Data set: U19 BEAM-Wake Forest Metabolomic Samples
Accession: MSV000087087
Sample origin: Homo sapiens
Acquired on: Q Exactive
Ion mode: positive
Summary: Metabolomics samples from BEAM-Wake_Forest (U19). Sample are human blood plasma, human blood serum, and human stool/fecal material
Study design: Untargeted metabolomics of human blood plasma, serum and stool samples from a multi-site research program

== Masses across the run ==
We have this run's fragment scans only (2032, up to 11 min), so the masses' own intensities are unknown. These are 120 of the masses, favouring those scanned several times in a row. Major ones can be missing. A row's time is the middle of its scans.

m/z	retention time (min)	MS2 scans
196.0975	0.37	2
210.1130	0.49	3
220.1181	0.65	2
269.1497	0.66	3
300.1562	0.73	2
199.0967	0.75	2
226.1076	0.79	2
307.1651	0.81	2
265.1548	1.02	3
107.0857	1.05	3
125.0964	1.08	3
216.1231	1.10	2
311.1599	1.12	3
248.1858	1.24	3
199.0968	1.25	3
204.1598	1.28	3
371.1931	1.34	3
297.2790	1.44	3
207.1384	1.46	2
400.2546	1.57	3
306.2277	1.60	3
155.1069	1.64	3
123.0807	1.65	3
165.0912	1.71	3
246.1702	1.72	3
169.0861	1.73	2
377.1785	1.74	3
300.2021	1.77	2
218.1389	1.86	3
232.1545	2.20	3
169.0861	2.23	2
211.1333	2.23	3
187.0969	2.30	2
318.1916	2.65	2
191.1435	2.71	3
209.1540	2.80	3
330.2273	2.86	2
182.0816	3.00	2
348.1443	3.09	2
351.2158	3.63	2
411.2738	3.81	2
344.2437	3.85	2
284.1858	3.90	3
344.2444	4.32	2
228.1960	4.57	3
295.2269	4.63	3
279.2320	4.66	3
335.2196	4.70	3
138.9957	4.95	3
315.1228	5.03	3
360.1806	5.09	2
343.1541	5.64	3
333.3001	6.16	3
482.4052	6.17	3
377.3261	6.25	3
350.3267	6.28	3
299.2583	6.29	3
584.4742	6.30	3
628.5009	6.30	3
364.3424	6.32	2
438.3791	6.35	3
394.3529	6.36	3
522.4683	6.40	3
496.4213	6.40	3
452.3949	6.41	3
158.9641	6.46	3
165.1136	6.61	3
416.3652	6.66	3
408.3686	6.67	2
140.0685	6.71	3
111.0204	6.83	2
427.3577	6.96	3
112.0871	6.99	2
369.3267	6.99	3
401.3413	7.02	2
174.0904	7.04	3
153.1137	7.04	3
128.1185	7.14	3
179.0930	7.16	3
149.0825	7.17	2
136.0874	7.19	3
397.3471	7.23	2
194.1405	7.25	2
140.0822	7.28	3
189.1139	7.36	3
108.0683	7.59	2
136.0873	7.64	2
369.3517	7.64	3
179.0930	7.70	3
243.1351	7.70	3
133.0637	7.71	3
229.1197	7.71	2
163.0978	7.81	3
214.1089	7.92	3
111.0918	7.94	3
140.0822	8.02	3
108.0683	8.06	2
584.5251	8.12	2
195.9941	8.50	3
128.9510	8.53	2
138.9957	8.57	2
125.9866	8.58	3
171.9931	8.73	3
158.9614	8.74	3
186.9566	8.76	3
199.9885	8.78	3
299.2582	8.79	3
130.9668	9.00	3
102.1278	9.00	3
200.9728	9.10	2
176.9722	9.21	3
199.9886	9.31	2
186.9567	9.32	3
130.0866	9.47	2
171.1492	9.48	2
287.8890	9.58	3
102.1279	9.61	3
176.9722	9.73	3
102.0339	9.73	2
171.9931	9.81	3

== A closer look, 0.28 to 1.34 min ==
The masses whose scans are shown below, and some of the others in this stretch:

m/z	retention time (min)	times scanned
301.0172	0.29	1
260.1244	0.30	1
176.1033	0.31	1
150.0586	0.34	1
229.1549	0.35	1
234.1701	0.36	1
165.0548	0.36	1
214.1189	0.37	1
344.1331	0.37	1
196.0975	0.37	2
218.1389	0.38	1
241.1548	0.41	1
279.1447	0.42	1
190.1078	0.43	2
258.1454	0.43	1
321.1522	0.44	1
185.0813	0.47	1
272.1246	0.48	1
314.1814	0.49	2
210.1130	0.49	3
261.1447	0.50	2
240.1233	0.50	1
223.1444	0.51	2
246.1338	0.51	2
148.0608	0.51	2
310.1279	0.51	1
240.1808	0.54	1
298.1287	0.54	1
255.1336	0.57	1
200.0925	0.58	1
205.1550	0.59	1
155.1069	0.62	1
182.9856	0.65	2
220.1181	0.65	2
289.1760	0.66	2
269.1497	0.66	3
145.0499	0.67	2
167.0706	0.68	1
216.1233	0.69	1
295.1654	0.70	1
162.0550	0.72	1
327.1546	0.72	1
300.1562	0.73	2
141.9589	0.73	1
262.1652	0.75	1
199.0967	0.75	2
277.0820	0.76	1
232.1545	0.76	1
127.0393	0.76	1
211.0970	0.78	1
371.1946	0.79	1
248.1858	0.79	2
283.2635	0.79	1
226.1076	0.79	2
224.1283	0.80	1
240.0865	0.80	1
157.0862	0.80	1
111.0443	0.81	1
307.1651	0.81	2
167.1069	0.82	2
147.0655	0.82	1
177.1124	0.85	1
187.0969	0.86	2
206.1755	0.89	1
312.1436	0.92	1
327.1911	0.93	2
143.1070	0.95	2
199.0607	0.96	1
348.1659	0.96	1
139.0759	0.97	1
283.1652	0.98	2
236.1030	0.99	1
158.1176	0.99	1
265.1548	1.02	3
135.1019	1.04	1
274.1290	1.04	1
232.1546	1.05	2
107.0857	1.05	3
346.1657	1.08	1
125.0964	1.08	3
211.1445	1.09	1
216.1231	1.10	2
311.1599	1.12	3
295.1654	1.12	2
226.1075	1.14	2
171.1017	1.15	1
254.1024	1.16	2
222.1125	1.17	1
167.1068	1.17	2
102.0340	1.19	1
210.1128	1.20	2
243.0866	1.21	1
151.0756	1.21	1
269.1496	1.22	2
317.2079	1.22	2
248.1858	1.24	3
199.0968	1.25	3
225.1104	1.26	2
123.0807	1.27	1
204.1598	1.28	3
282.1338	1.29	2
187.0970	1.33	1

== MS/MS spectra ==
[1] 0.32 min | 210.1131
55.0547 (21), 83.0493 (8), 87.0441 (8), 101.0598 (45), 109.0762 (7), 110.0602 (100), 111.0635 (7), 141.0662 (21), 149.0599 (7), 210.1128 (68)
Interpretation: Ion C11H16NO3+, likely [M+H]+ of C11H15NO3; structure open.
Annotated peaks:
- m/z 210.1128 precursor
- m/z 149.0599 C9H9O2+ (C2H7NO lost)
- m/z 110.0602 C6H8NO+ (C5H8O2 lost)
- m/z 101.0598 C5H9O2+ (C6H7NO lost)
- m/z 87.0441 C4H7O2+ (C7H9NO lost)
- m/z 83.0493 C5H7O+ (C6H9NO2 lost)
- m/z 55.0547 C4H7+ (C7H9NO3 lost)

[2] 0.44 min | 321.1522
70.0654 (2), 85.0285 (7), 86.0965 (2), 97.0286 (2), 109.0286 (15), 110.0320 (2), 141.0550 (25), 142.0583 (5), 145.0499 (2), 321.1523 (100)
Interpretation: Best ion formula, uncertain: C12H26NaO8+. This ion alone may not settle the call.
Annotated peaks:
- m/z 321.1523 precursor
- m/z 145.0499 C6H9O4+
- m/z 141.0550 C7H9O3+
- m/z 109.0286 C6H5O2+
- m/z 97.0286 C5H5O2+
- m/z 85.0285 C4H5O2+

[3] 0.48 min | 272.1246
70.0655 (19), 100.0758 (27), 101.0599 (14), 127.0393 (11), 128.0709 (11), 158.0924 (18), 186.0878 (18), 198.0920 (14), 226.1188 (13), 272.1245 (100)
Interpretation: Ion C11H18N3O5+, likely [M+H]+ of C11H17N3O5; structure open.
Annotated peaks:
- m/z 272.1245 precursor
- m/z 226.1188 C10H16N3O3+ (CH2O2 lost)
- m/z 186.0878 C7H12N3O3+ (C4H6O2 lost)
- m/z 158.0924 C6H12N3O2+ (C5H6O3 lost)
- m/z 128.0709 C6H10NO2+ (C5H8N2O3 lost)
- m/z 127.0393 C6H7O3+ (C5H11N3O2 lost)
- m/z 101.0599 C5H9O2+ (C6H9N3O3 lost)
- m/z 100.0758 C5H10NO+ (C6H8N2O4 lost)
- m/z 70.0655 C4H8N+

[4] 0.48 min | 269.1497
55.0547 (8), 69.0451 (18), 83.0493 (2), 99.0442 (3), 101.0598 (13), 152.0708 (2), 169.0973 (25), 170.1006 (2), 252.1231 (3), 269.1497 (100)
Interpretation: Ion C13H21N2O4+, likely [M+H]+ of C13H20N2O4; structure open. A better scan would help confirm this.
Annotated peaks:
- m/z 269.1497 precursor
- m/z 252.1231 C13H18NO4+ (NH3 lost)
- m/z 169.0973 C8H13N2O2+ (C5H8O2 lost)
- m/z 152.0708 C8H10NO2+ (C5H11NO2 lost)
- m/z 101.0598 C5H9O2+ (C8H12N2O2 lost)
- m/z 99.0442 C5H7O2+ (C8H14N2O2 lost)
- m/z 83.0493 C5H7O+ (C8H14N2O3 lost)
- m/z 69.0451 C3H5N2+
- m/z 55.0547 C4H7+

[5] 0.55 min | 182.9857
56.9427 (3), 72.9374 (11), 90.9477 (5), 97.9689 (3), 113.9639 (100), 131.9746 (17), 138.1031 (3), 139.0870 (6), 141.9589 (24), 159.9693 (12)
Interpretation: Likely inorganic or metal-containing ion.

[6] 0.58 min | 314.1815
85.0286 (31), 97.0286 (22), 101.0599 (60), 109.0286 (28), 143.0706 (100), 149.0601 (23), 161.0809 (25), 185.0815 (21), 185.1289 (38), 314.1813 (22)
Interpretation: Ion C12H28NO8+, likely [M+NH4]+ of C12H24O8; structure open.
Annotated peaks:
- m/z 314.1813 precursor
- m/z 185.0815 C9H13O4+
- m/z 161.0809 C7H13O4+
- m/z 149.0601 C9H9O2+
- m/z 143.0706 C7H11O3+
- m/z 109.0286 C6H5O2+
- m/z 101.0599 C5H9O2+
- m/z 97.0286 C5H5O2+
- m/z 85.0286 C4H5O2+

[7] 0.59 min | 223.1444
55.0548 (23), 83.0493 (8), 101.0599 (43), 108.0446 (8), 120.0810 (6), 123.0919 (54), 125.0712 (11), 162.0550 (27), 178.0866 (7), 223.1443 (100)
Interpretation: Best ion formula, uncertain: C12H19N2O2+.
Annotated peaks:
- m/z 223.1443 precursor
- m/z 178.0866 C10H12NO2+ (C2H7N lost)
- m/z 125.0712 C6H9N2O+ (C6H10O lost)
- m/z 123.0919 C7H11N2+ (C5H8O2 lost)
- m/z 120.0810 C8H10N+ (C4H9NO2 lost)
- m/z 108.0446 C6H6NO+ (C6H13NO lost)
- m/z 101.0599 C5H9O2+ (C7H10N2 lost)
- m/z 83.0493 C5H7O+ (C7H12N2O lost)
- m/z 55.0548 C4H7+ (C8H12N2O2 lost)

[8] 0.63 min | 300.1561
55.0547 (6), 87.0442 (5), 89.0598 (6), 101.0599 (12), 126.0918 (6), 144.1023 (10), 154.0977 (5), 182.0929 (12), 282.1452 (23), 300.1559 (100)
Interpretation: Best ion formula, uncertain: C13H22N3O5+.
Annotated peaks:
- m/z 300.1559 precursor
- m/z 282.1452 C13H20N3O4+ (H2O lost)
- m/z 182.0929 C8H12N3O2+ (C5H10O3 lost)
- m/z 154.0977 C7H12N3O+ (C6H10O4 lost)
- m/z 144.1023 C7H14NO2+ (C6H8N2O3 lost)
- m/z 126.0918 C7H12NO+ (C6H10N2O4 lost)
- m/z 101.0599 C5H9O2+ (C8H13N3O3 lost)
- m/z 89.0598 C4H9O2+
- m/z 87.0442 C4H7O2+
- m/z 55.0547 C4H7+

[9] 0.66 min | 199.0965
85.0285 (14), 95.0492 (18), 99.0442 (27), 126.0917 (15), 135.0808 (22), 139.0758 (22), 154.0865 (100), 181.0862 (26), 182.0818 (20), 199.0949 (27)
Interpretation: Composition C10H15O4+; not identified further.
Annotated peaks:
- m/z 199.0949 precursor
- m/z 181.0862 C10H13O3+ (H2O lost)
- m/z 139.0758 C8H11O2+ (C2H4O2 lost)
- m/z 135.0808 C9H11O+ (CH2O2 + H2O lost)
- m/z 99.0442 C5H7O2+ (C5H8O2 lost)
- m/z 95.0492 C6H7O+ (C4H8O3 lost)
- m/z 85.0285 C4H5O2+ (C6H10O2 lost)

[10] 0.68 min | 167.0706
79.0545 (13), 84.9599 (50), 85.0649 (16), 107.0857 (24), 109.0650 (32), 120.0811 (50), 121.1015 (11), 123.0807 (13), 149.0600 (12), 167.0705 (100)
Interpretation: Neutral losses: H2O to 149.0600, CO2 to 123.0807. Low-mass fragments fit 123.0807 C8H11O+, 109.0650 C7H9O+, 107.0857 C8H11+, 85.0649 C5H9O+, 79.0545 C6H7+.

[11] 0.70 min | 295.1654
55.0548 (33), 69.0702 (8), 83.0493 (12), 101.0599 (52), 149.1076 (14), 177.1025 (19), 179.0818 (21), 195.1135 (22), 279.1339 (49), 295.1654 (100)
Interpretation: Ion C15H23N2O4+, likely [M+H]+ of C15H22N2O4; structure open.
Annotated peaks:
- m/z 295.1654 precursor
- m/z 279.1339 C14H19N2O4+ (CH4 lost)
- m/z 195.1135 C10H15N2O2+ (C5H8O2 lost)
- m/z 179.0818 C9H11N2O2+ (C6H12O2 lost)
- m/z 177.1025 C10H13N2O+ (C5H10O3 lost)
- m/z 149.1076 C9H13N2+ (C6H10O4 lost)
- m/z 101.0599 C5H9O2+ (C10H14N2O2 lost)
- m/z 83.0493 C5H7O+
- m/z 69.0702 C5H9+
- m/z 55.0548 C4H7+

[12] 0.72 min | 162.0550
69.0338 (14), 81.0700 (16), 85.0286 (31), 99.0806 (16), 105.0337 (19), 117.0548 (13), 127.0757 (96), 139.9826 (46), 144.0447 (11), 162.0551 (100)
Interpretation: Best ion formula, uncertain: C9H8NO2+. Much of the strong signal is not assigned to this ion.

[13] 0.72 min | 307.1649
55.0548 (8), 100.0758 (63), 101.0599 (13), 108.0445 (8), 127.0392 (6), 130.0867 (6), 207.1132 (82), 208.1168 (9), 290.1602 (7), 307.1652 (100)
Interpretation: Best ion formula, uncertain: C16H23N2O4+. The call may need more than this one scan.
Annotated peaks:
- m/z 307.1652 precursor
- m/z 207.1132 C11H15N2O2+ (C5H8O2 lost)
- m/z 130.0867 C6H12NO2+ (C10H11NO2 lost)
- m/z 127.0392 C6H7O3+ (C10H16N2O lost)
- m/z 108.0445 C6H6NO+ (C10H17NO3 lost)
- m/z 101.0599 C5H9O2+
- m/z 100.0758 C5H10NO+
- m/z 55.0548 C4H7+

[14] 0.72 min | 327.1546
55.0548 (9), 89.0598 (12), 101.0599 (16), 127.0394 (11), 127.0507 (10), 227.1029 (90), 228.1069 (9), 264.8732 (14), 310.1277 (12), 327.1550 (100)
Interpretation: Best ion formula, uncertain: C15H23N2O6+.
Annotated peaks:
- m/z 327.1550 precursor
- m/z 227.1029 C10H15N2O4+ (C5H8O2 lost)
- m/z 127.0507 C5H7N2O2+
- m/z 127.0394 C6H7O3+
- m/z 101.0599 C5H9O2+
- m/z 89.0598 C4H9O2+
- m/z 55.0548 C4H7+

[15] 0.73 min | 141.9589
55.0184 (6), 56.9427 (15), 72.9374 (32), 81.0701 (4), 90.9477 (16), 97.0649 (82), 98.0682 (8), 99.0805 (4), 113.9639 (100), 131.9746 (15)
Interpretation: Reads as iron adduct ion (FeC3H4NO2+).

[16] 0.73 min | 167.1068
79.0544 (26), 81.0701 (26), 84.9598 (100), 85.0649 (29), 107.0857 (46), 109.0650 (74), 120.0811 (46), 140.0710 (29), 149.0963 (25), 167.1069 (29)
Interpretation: Neutral losses: H2O to 149.0963, C2H4O2 to 107.0857. Low-mass fragments fit 149.0963 C10H13O+, 120.0811 C8H10N+, 109.0650 C7H9O+, 107.0857 C8H11+, 85.0649 C5H9O+, 81.0701 C6H9+, 79.0544 C6H7+. Often a marker: 120.0811 (phenylalanine immonium); isomers are possible.

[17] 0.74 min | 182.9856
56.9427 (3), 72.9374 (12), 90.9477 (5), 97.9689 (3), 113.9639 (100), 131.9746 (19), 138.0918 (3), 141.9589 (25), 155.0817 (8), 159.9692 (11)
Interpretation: Likely inorganic or metal-containing ion.

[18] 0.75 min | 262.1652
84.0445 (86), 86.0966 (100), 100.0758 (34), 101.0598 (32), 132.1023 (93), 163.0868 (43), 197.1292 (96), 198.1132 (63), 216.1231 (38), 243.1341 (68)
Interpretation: Composition C12H24NO5+; not identified further. A better scan would help confirm this.
Annotated peaks:
- m/z 216.1231 C10H18NO4+ (C2H6O lost)
- m/z 198.1132 C10H16NO3+
- m/z 101.0598 C5H9O2+ (C7H15NO3 lost)

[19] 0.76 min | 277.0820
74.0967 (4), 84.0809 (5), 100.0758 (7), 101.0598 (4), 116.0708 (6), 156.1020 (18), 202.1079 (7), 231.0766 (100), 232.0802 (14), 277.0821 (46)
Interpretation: Best ion formula, uncertain: C13H13N2O5+. A better scan would help confirm this.
Annotated peaks:
- m/z 277.0821 precursor
- m/z 231.0766 C12H11N2O3+ (CH2O2 lost)
- m/z 101.0598 C5H9O2+ (C8H4N2O3 lost)

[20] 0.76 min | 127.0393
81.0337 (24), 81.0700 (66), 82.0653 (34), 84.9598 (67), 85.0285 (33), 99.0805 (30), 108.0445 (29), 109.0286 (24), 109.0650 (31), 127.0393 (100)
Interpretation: Best ion formula, uncertain: C6H7O3+. A better scan would help confirm this. Much of the strong signal is not assigned to this ion.

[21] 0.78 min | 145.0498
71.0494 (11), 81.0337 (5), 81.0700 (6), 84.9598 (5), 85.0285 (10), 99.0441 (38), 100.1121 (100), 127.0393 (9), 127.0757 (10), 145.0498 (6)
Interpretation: Composition C6H9O4+; not identified further. Much of the strong signal is not assigned to this ion.

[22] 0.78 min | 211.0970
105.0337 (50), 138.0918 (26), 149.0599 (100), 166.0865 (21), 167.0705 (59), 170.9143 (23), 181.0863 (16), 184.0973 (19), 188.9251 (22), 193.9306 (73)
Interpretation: Ion C11H15O4+, likely [M+H]+ of C11H14O4; structure open.
Annotated peaks:
- m/z 181.0863 C10H13O3+ (CH2O lost)
- m/z 167.0705 C9H11O3+ (C2H4O lost)
- m/z 149.0599 C9H9O2+ (C2H6O2 lost)
- m/z 105.0337 C7H5O+ (C4H10O3 lost)

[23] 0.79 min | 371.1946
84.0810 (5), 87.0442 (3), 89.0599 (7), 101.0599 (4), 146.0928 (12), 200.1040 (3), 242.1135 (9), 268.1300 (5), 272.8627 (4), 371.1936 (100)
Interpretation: Low-mass fragments fit 146.0928 C5H12N3O2+, 101.0599 C5H9O2+, 89.0599 C4H9O2+, 87.0442 C4H7O2+, 84.0810 C5H10N+. Often a marker: 89.0599 (polyethylene glycol unit), 84.0810 (lysine or pipecolate immonium); isomers are possible.

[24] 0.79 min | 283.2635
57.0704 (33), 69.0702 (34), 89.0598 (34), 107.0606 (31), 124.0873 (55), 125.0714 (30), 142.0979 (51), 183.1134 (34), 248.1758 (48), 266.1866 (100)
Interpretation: Ion C18H35O2+, likely [M+H]+ of C18H34O2; structure open.

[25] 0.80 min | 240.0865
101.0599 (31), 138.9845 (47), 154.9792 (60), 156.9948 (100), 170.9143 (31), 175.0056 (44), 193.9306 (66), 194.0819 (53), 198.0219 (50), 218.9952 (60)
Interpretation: Composition C11H14NO5+; not identified further. A better scan would help confirm this. Much of the strong signal is not assigned to this ion.

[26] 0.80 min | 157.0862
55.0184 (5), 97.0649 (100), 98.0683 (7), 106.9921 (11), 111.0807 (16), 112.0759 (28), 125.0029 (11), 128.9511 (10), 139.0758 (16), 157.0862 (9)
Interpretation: Ion C8H13O3+, likely [M+H]+ of C8H12O3; structure open.
Candidates for C8H12O3 [M+H]+, with the chance of each:
- 6-(2-oxopropyl)oxan-2-one, CC(=O)CC1CCCC(=O)O1 14%
- 5-butanoyloxolan-2-one, CCCC(=O)C1CCC(=O)O1 8%
- 3-(3-oxobutyl)oxolan-2-one, CC(=O)CCC1CCOC1=O 4%
- none of these 74%
Annotated peaks:
- m/z 157.0862 precursor
- m/z 139.0758 C8H11O2+ (H2O lost)
- m/z 111.0807 C7H11O+ (CH2O2 lost)
- m/z 97.0649 C6H9O+ (C2H4O2 lost)
- m/z 55.0184 C3H3O+ (C5H10O2 lost)

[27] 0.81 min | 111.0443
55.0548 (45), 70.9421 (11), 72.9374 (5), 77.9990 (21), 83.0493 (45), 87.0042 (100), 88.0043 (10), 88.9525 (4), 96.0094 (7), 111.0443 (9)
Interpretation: Composition C6H7O2+; not identified further. May be an in-source fragment. Much of the strong signal is not assigned to this ion.

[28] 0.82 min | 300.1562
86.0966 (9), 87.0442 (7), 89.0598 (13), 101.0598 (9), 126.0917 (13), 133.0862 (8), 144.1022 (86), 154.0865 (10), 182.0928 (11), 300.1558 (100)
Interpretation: Best ion formula, uncertain: C13H22N3O5+.
Annotated peaks:
- m/z 300.1558 precursor
- m/z 182.0928 C8H12N3O2+ (C5H10O3 lost)
- m/z 154.0865 C8H12NO2+ (C5H10N2O3 lost)
- m/z 144.1022 C7H14NO2+ (C6H8N2O3 lost)
- m/z 133.0862 C6H13O3+ (C7H9N3O2 lost)
- m/z 126.0917 C7H12NO+ (C6H10N2O4 lost)
- m/z 101.0598 C5H9O2+ (C8H13N3O3 lost)
- m/z 89.0598 C4H9O2+
- m/z 87.0442 C4H7O2+
- m/z 86.0966 C5H12N+

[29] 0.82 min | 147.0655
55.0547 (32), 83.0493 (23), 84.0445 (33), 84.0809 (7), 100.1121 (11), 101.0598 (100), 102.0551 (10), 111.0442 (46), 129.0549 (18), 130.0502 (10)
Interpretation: Likely adipic acid, O=C(O)CCCCC(=O)O (C6H10O4, [M+H]+). Likely class: Fatty Acyls.
Candidates for C6H10O4 [M+H]+, with the chance of each:
- adipic acid, O=C(O)CCCCC(=O)O 82%
- none of these 18%
Annotated peaks:
- m/z 129.0549 C6H9O3+ (H2O lost)
- m/z 111.0442 C6H7O2+ (2 H2O lost)
- m/z 101.0598 C5H9O2+ (CH2O2 lost)
- m/z 83.0493 C5H7O+ (CH2O2 + H2O lost)
- m/z 55.0547 C4H7+ (C2H4O4 lost)

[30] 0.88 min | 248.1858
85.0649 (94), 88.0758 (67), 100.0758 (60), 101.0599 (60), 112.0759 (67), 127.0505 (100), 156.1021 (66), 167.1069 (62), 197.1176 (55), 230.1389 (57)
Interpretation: Best ion formula, uncertain: C12H26NO4+.
Annotated peaks:
- m/z 167.1069 C10H15O2+
- m/z 101.0599 C5H9O2+ (C7H17NO2 lost)
- m/z 85.0649 C5H9O+ (C7H17NO3 lost)

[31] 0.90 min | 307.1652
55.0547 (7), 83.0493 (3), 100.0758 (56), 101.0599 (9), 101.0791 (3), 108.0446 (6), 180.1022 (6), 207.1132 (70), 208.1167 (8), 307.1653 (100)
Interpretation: Best ion formula, uncertain: C16H23N2O4+. This ion alone may not settle the call.
Annotated peaks:
- m/z 307.1653 precursor
- m/z 207.1132 C11H15N2O2+ (C5H8O2 lost)
- m/z 180.1022 C10H14NO2+ (C6H9NO2 lost)
- m/z 108.0446 C6H6NO+ (C10H17NO3 lost)
- m/z 101.0599 C5H9O2+
- m/z 100.0758 C5H10NO+
- m/z 55.0547 C4H7+

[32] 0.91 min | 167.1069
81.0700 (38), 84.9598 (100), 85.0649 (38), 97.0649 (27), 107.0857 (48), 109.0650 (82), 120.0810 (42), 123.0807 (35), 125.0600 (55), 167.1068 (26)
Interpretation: Neutral losses: C3H6 to 125.0600, C2H4O2 to 107.0857. Low-mass fragments fit 125.0600 C7H9O2+, 123.0807 C8H11O+, 120.0810 C8H10N+, 109.0650 C7H9O+, 107.0857 C8H11+, 97.0649 C6H9O+, 85.0649 C5H9O+, 81.0700 C6H9+. Often a marker: 120.0810 (phenylalanine immonium); isomers are possible.

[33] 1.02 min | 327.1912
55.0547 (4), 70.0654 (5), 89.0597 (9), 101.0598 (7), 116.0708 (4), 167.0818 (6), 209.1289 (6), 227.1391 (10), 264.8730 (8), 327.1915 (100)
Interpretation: Ion C16H27N2O5+, likely [M+H]+ of C16H26N2O5; structure open. A better scan would help confirm this.
Candidates for C16H26N2O5 [M+H]+, with the chance of each:
- CC(C)(C)OC(=O)N1CCCC(C(=O)N2CCCC2C(=O)O)C1 31%
- none of these 69%
Annotated peaks:
- m/z 327.1915 precursor
- m/z 227.1391 C11H19N2O3+ (C5H8O2 lost)
- m/z 209.1289 C11H17N2O2+ (C5H10O3 lost)
- m/z 167.0818 C8H11N2O2+ (C8H16O3 lost)
- m/z 116.0708 C5H10NO2+
- m/z 101.0598 C5H9O2+
- m/z 89.0597 C4H9O2+
- m/z 70.0654 C4H8N+
- m/z 55.0547 C4H7+

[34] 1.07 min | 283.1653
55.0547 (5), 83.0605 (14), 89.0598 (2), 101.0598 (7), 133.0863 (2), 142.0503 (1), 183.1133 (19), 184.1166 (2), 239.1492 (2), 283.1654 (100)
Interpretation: Best ion formula, uncertain: C14H23N2O4+.
Candidates for C14H23N2O4 [M]+, with the chance of each:
- Cc1n(CCCCC(=O)O)cc[n+]1CCCCC(=O)O (in silico) 16%
- none of these 84%
Annotated peaks:
- m/z 283.1654 precursor
- m/z 183.1133 C9H15N2O2+ (C5H8O2 lost)
- m/z 142.0503 C6H8NO3+ (C8H15NO lost)
- m/z 101.0598 C5H9O2+ (C9H14N2O2 lost)
- m/z 83.0605 C4H7N2+
- m/z 55.0547 C4H7+

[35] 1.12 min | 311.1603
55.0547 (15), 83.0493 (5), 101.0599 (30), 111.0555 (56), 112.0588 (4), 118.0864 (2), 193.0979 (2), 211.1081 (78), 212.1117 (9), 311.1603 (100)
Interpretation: Best ion formula, uncertain: C15H23N2O5+. This ion alone may not settle the call.
Annotated peaks:
- m/z 311.1603 precursor
- m/z 211.1081 C10H15N2O3+ (C5H8O2 lost)
- m/z 111.0555 C5H7N2O+
- m/z 101.0599 C5H9O2+
- m/z 83.0493 C5H7O+
- m/z 55.0547 C4H7+

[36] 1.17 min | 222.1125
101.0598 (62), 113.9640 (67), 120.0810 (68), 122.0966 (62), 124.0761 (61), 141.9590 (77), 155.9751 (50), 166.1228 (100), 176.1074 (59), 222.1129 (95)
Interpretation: Ion C12H16NO3+, likely [M+H]+ of C12H15NO3; structure open.
Candidates for C12H15NO3 [M+H]+, with the chance of each:
- 4-(4-ethylanilino)-4-oxobutanoic acid, CCc1ccc(NC(=O)CCC(=O)O)cc1 4%
- O=C(O)CCC(=O)NCCc1ccccc1 3%
- 4-(2,4-dimethylanilino)-4-oxobutanoic acid, Cc1ccc(NC(=O)CCC(=O)O)c(C)c1 3%
- none of these 90%
Annotated peaks:
- m/z 222.1129 precursor
- m/z 176.1074 C11H14NO+ (CH2O2 lost)
- m/z 166.1228 C10H16NO+ (C2O2 lost)
- m/z 124.0761 C7H10NO+ (C5H6O2 lost)
- m/z 122.0966 C8H12N+ (C4H4O3 lost)
- m/z 120.0810 C8H10N+ (C4H6O3 lost)
- m/z 101.0598 C5H9O2+ (C7H7NO lost)

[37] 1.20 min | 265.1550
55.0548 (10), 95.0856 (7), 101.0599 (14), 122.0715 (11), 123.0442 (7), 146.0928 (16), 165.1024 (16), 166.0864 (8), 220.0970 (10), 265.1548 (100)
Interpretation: Ion C14H21N2O3+, likely [M+H]+ of C14H20N2O3; structure open. A better scan would help confirm this.
Candidates for C14H20N2O3 [M+H]+, with the chance of each:
- 2-(5-aminopentanoylamino)-3-phenylpropanoic acid, NCCCCC(=O)NC(Cc1ccccc1)C(=O)O 18%
- Valylphenylalanine, CC(C)C(N)C(=O)NC(Cc1ccccc1)C(=O)O 3%
- none of these 79%
Annotated peaks:
- m/z 265.1548 precursor
- m/z 220.0970 C12H14NO3+ (C2H7N lost)
- m/z 166.0864 C9H12NO2+ (C5H9NO lost)
- m/z 165.1024 C9H13N2O+ (C5H8O2 lost)
- m/z 123.0442 C7H7O2+ (C7H14N2O lost)
- m/z 101.0599 C5H9O2+ (C9H12N2O lost)
- m/z 95.0856 C7H11+ (C7H10N2O3 lost)
- m/z 55.0548 C4H7+

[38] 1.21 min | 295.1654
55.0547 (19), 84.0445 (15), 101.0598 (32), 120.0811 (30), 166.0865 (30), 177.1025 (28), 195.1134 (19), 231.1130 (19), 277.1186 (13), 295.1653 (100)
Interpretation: Ion C15H23N2O4+, likely [M+H]+ of C15H22N2O4; structure open. Likely class: Carboxylic acids and derivatives. A better scan would help confirm this.
Candidates for C15H22N2O4 [M+H]+, with the chance of each:
- Ile-Tyr, CCC(C)C(N)C(=O)NC(Cc1ccc(O)cc1)C(=O)O 6%
- H-Leu-Tyr-OH, CC(C)CC(N)C(=O)NC(Cc1ccc(O)cc1)C(=O)O 4%
- none of these 90%
Annotated peaks:
- m/z 295.1653 precursor
- m/z 231.1130 C13H15N2O2+
- m/z 195.1134 C10H15N2O2+ (C5H8O2 lost)
- m/z 177.1025 C10H13N2O+ (C5H10O3 lost)
- m/z 166.0865 C9H12NO2+ (C6H11NO2 lost)
- m/z 120.0811 C8H10N+ (C7H13NO4 lost)
- m/z 101.0598 C5H9O2+ (C10H14N2O2 lost)
- m/z 84.0445 C4H6NO+
- m/z 55.0547 C4H7+

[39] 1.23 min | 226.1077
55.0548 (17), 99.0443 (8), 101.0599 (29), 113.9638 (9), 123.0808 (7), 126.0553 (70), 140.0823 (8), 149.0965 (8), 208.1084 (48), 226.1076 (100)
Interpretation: Ion C11H16NO4+, likely [M+H]+ of C11H15NO4; structure open.
Candidates for C11H15NO4 [M+H]+, with the chance of each:
- 5-(3-hydroxy-2-methyl-4-oxo-1-pyridinyl)pentanoic acid, Cc1c(O)c(=O)ccn1CCCCC(=O)O 17%
- none of these 83%
Annotated peaks:
- m/z 226.1076 precursor
- m/z 149.0965 C10H13O+ (CH3NO3 lost)
- m/z 126.0553 C6H8NO2+ (C5H8O2 lost)
- m/z 123.0808 C8H11O+ (C3H5NO3 lost)
- m/z 101.0599 C5H9O2+ (C6H7NO2 lost)
- m/z 99.0443 C5H7O2+ (C6H9NO2 lost)
- m/z 55.0548 C4H7+ (C7H9NO4 lost)

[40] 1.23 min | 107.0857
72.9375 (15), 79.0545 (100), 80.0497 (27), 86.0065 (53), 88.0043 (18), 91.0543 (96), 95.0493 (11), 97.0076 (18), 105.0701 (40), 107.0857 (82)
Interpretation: Composition C8H11+; not identified further.

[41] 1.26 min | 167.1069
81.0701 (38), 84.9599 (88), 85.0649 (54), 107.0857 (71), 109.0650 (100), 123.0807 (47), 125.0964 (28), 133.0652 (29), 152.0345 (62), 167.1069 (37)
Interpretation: Neutral losses: C2H2O to 125.0964, C2H4O2 to 107.0857. Low-mass fragments fit 125.0964 C8H13O+, 123.0807 C8H11O+, 109.0650 C7H9O+, 107.0857 C8H11+, 85.0649 C5H9O+, 81.0701 C6H9+.

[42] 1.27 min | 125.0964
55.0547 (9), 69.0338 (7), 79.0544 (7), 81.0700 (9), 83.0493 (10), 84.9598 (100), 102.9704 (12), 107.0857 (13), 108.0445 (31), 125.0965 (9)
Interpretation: Ion C8H13O+, likely [M+H]+ of C8H12O; structure open. Much of the strong signal is not assigned to this ion.

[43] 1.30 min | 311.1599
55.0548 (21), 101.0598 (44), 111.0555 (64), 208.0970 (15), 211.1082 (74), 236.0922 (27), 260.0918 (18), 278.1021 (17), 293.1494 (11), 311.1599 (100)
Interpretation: Best ion formula, uncertain: C15H23N2O5+. This ion alone may not settle the call.
Annotated peaks:
- m/z 311.1599 precursor
- m/z 293.1494 C15H21N2O4+ (H2O lost)
- m/z 236.0922 C12H14NO4+ (C3H9NO lost)
- m/z 211.1082 C10H15N2O3+ (C5H8O2 lost)
- m/z 208.0970 C11H14NO3+ (C4H9NO2 lost)
- m/z 111.0555 C5H7N2O+
- m/z 101.0598 C5H9O2+
- m/z 55.0548 C4H7+

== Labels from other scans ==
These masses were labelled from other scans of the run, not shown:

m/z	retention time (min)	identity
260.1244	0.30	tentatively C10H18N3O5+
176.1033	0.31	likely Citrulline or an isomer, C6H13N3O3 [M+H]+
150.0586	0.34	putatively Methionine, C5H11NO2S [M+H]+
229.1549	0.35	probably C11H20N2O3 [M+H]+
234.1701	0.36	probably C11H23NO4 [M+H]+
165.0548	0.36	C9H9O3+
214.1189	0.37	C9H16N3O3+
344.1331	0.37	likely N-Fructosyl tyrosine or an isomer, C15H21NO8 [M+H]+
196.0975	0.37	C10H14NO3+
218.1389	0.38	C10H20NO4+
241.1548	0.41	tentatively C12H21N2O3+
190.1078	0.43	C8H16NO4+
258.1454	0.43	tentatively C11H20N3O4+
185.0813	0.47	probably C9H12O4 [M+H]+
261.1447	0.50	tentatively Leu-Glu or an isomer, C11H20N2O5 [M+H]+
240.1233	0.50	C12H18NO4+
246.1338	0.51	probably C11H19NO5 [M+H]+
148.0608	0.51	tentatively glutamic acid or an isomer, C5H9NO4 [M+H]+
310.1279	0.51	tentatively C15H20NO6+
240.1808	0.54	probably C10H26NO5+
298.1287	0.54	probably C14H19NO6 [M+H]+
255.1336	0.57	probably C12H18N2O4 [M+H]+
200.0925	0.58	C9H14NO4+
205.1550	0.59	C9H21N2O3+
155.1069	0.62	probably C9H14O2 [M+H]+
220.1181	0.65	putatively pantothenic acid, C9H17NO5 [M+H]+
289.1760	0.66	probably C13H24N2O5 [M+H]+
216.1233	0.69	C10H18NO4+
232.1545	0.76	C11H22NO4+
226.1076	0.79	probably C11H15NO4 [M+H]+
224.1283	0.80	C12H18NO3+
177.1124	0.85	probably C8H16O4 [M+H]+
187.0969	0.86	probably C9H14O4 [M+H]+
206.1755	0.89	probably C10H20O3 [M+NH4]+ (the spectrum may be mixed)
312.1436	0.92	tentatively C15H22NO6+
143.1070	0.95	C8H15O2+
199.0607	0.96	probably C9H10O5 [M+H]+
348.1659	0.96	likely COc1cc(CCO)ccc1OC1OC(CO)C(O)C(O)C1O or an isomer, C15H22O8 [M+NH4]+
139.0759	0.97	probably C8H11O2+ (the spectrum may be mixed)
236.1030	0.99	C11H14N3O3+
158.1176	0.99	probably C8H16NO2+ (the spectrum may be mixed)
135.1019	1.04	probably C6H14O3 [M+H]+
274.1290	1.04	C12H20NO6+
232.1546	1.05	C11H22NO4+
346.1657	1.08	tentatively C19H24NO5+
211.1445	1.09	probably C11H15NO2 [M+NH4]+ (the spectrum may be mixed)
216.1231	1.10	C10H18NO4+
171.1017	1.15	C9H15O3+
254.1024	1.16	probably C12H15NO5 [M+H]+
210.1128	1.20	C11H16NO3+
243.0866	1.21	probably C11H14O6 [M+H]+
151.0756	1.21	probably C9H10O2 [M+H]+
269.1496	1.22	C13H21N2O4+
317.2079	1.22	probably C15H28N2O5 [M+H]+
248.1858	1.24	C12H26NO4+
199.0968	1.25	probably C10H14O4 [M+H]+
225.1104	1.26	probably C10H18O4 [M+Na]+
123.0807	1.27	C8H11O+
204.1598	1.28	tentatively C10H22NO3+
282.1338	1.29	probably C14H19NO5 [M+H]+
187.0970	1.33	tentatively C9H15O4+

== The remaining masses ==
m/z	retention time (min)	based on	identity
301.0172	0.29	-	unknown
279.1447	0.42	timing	probably [M+H-H2O]+ of the molecule that gives 314.1814 (C12H24O8)
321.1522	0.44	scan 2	tentatively C12H26NaO8+
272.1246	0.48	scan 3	probably C11H17N3O5 [M+H]+
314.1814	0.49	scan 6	probably C12H24O8 [M+NH4]+
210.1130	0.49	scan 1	probably C11H15NO3 [M+H]+
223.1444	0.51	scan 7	tentatively C12H19N2O2+
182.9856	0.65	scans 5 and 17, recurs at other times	probably an inorganic or metal-containing ion (perhaps background, or a peak's tail)
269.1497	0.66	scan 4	probably C13H20N2O4 [M+H]+
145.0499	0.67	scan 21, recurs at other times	probably C6H9O4+ (the spectrum may be mixed) (perhaps background, or a peak's tail)
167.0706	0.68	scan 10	unknown
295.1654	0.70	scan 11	probably C15H22N2O4 [M+H]+
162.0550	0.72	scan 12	tentatively C9H8NO2+ (the spectrum may be mixed)
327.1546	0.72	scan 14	tentatively C15H23N2O6+
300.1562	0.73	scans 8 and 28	tentatively C13H22N3O5+
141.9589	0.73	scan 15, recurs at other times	probably an iron adduct ion (perhaps background, or a peak's tail)
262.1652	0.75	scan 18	probably C12H24NO5+
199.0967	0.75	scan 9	C10H15O4+
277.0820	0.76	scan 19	tentatively C13H13N2O5+
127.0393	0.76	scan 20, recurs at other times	tentatively C6H7O3+ (the spectrum may be mixed) (perhaps background, or a peak's tail)
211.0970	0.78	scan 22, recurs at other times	probably C11H14O4 [M+H]+ (perhaps background, or a peak's tail)
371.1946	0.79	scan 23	unknown
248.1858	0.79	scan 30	tentatively C12H26NO4+
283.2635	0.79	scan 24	probably C18H34O2 [M+H]+
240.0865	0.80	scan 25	probably C11H14NO5+ (the spectrum may be mixed)
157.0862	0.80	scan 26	probably C8H12O3 [M+H]+
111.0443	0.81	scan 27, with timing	probably [M+H-2H2O]+ of the molecule that gives 147.0655 (likely adipic acid)
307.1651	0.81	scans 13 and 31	tentatively C16H23N2O4+
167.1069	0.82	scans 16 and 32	unknown
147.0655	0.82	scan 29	likely adipic acid, C6H10O4 [M+H]+
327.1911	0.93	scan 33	probably C16H26N2O5 [M+H]+
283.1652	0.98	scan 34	tentatively C14H23N2O4+
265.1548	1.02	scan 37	probably C14H20N2O3 [M+H]+
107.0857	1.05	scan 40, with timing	probably [M+H-H2O]+ of the molecule that gives 125.0964 (C8H12O)
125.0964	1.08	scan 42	probably C8H12O [M+H]+ (the spectrum may be mixed)
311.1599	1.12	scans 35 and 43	tentatively C15H23N2O5+
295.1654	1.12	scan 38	probably C15H22N2O4 [M+H]+
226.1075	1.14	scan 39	probably C11H15NO4 [M+H]+
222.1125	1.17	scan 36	probably C12H15NO3 [M+H]+
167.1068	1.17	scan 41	unknown
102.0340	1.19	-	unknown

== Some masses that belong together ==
- At 0.49 min, 2 masses probably come from one molecule, C12H24O8: 314.1814 [M+NH4]+ and 279.1447 [M+H-H2O]+.
- At 0.82 min, 2 masses probably come from one molecule, likely adipic acid (C6H10O4): 147.0655 [M+H]+ and 111.0443 [M+H-2H2O]+.
- At 1.08 min, 2 masses probably come from one molecule, C8H12O: 125.0964 [M+H]+ and 107.0857 [M+H-H2O]+.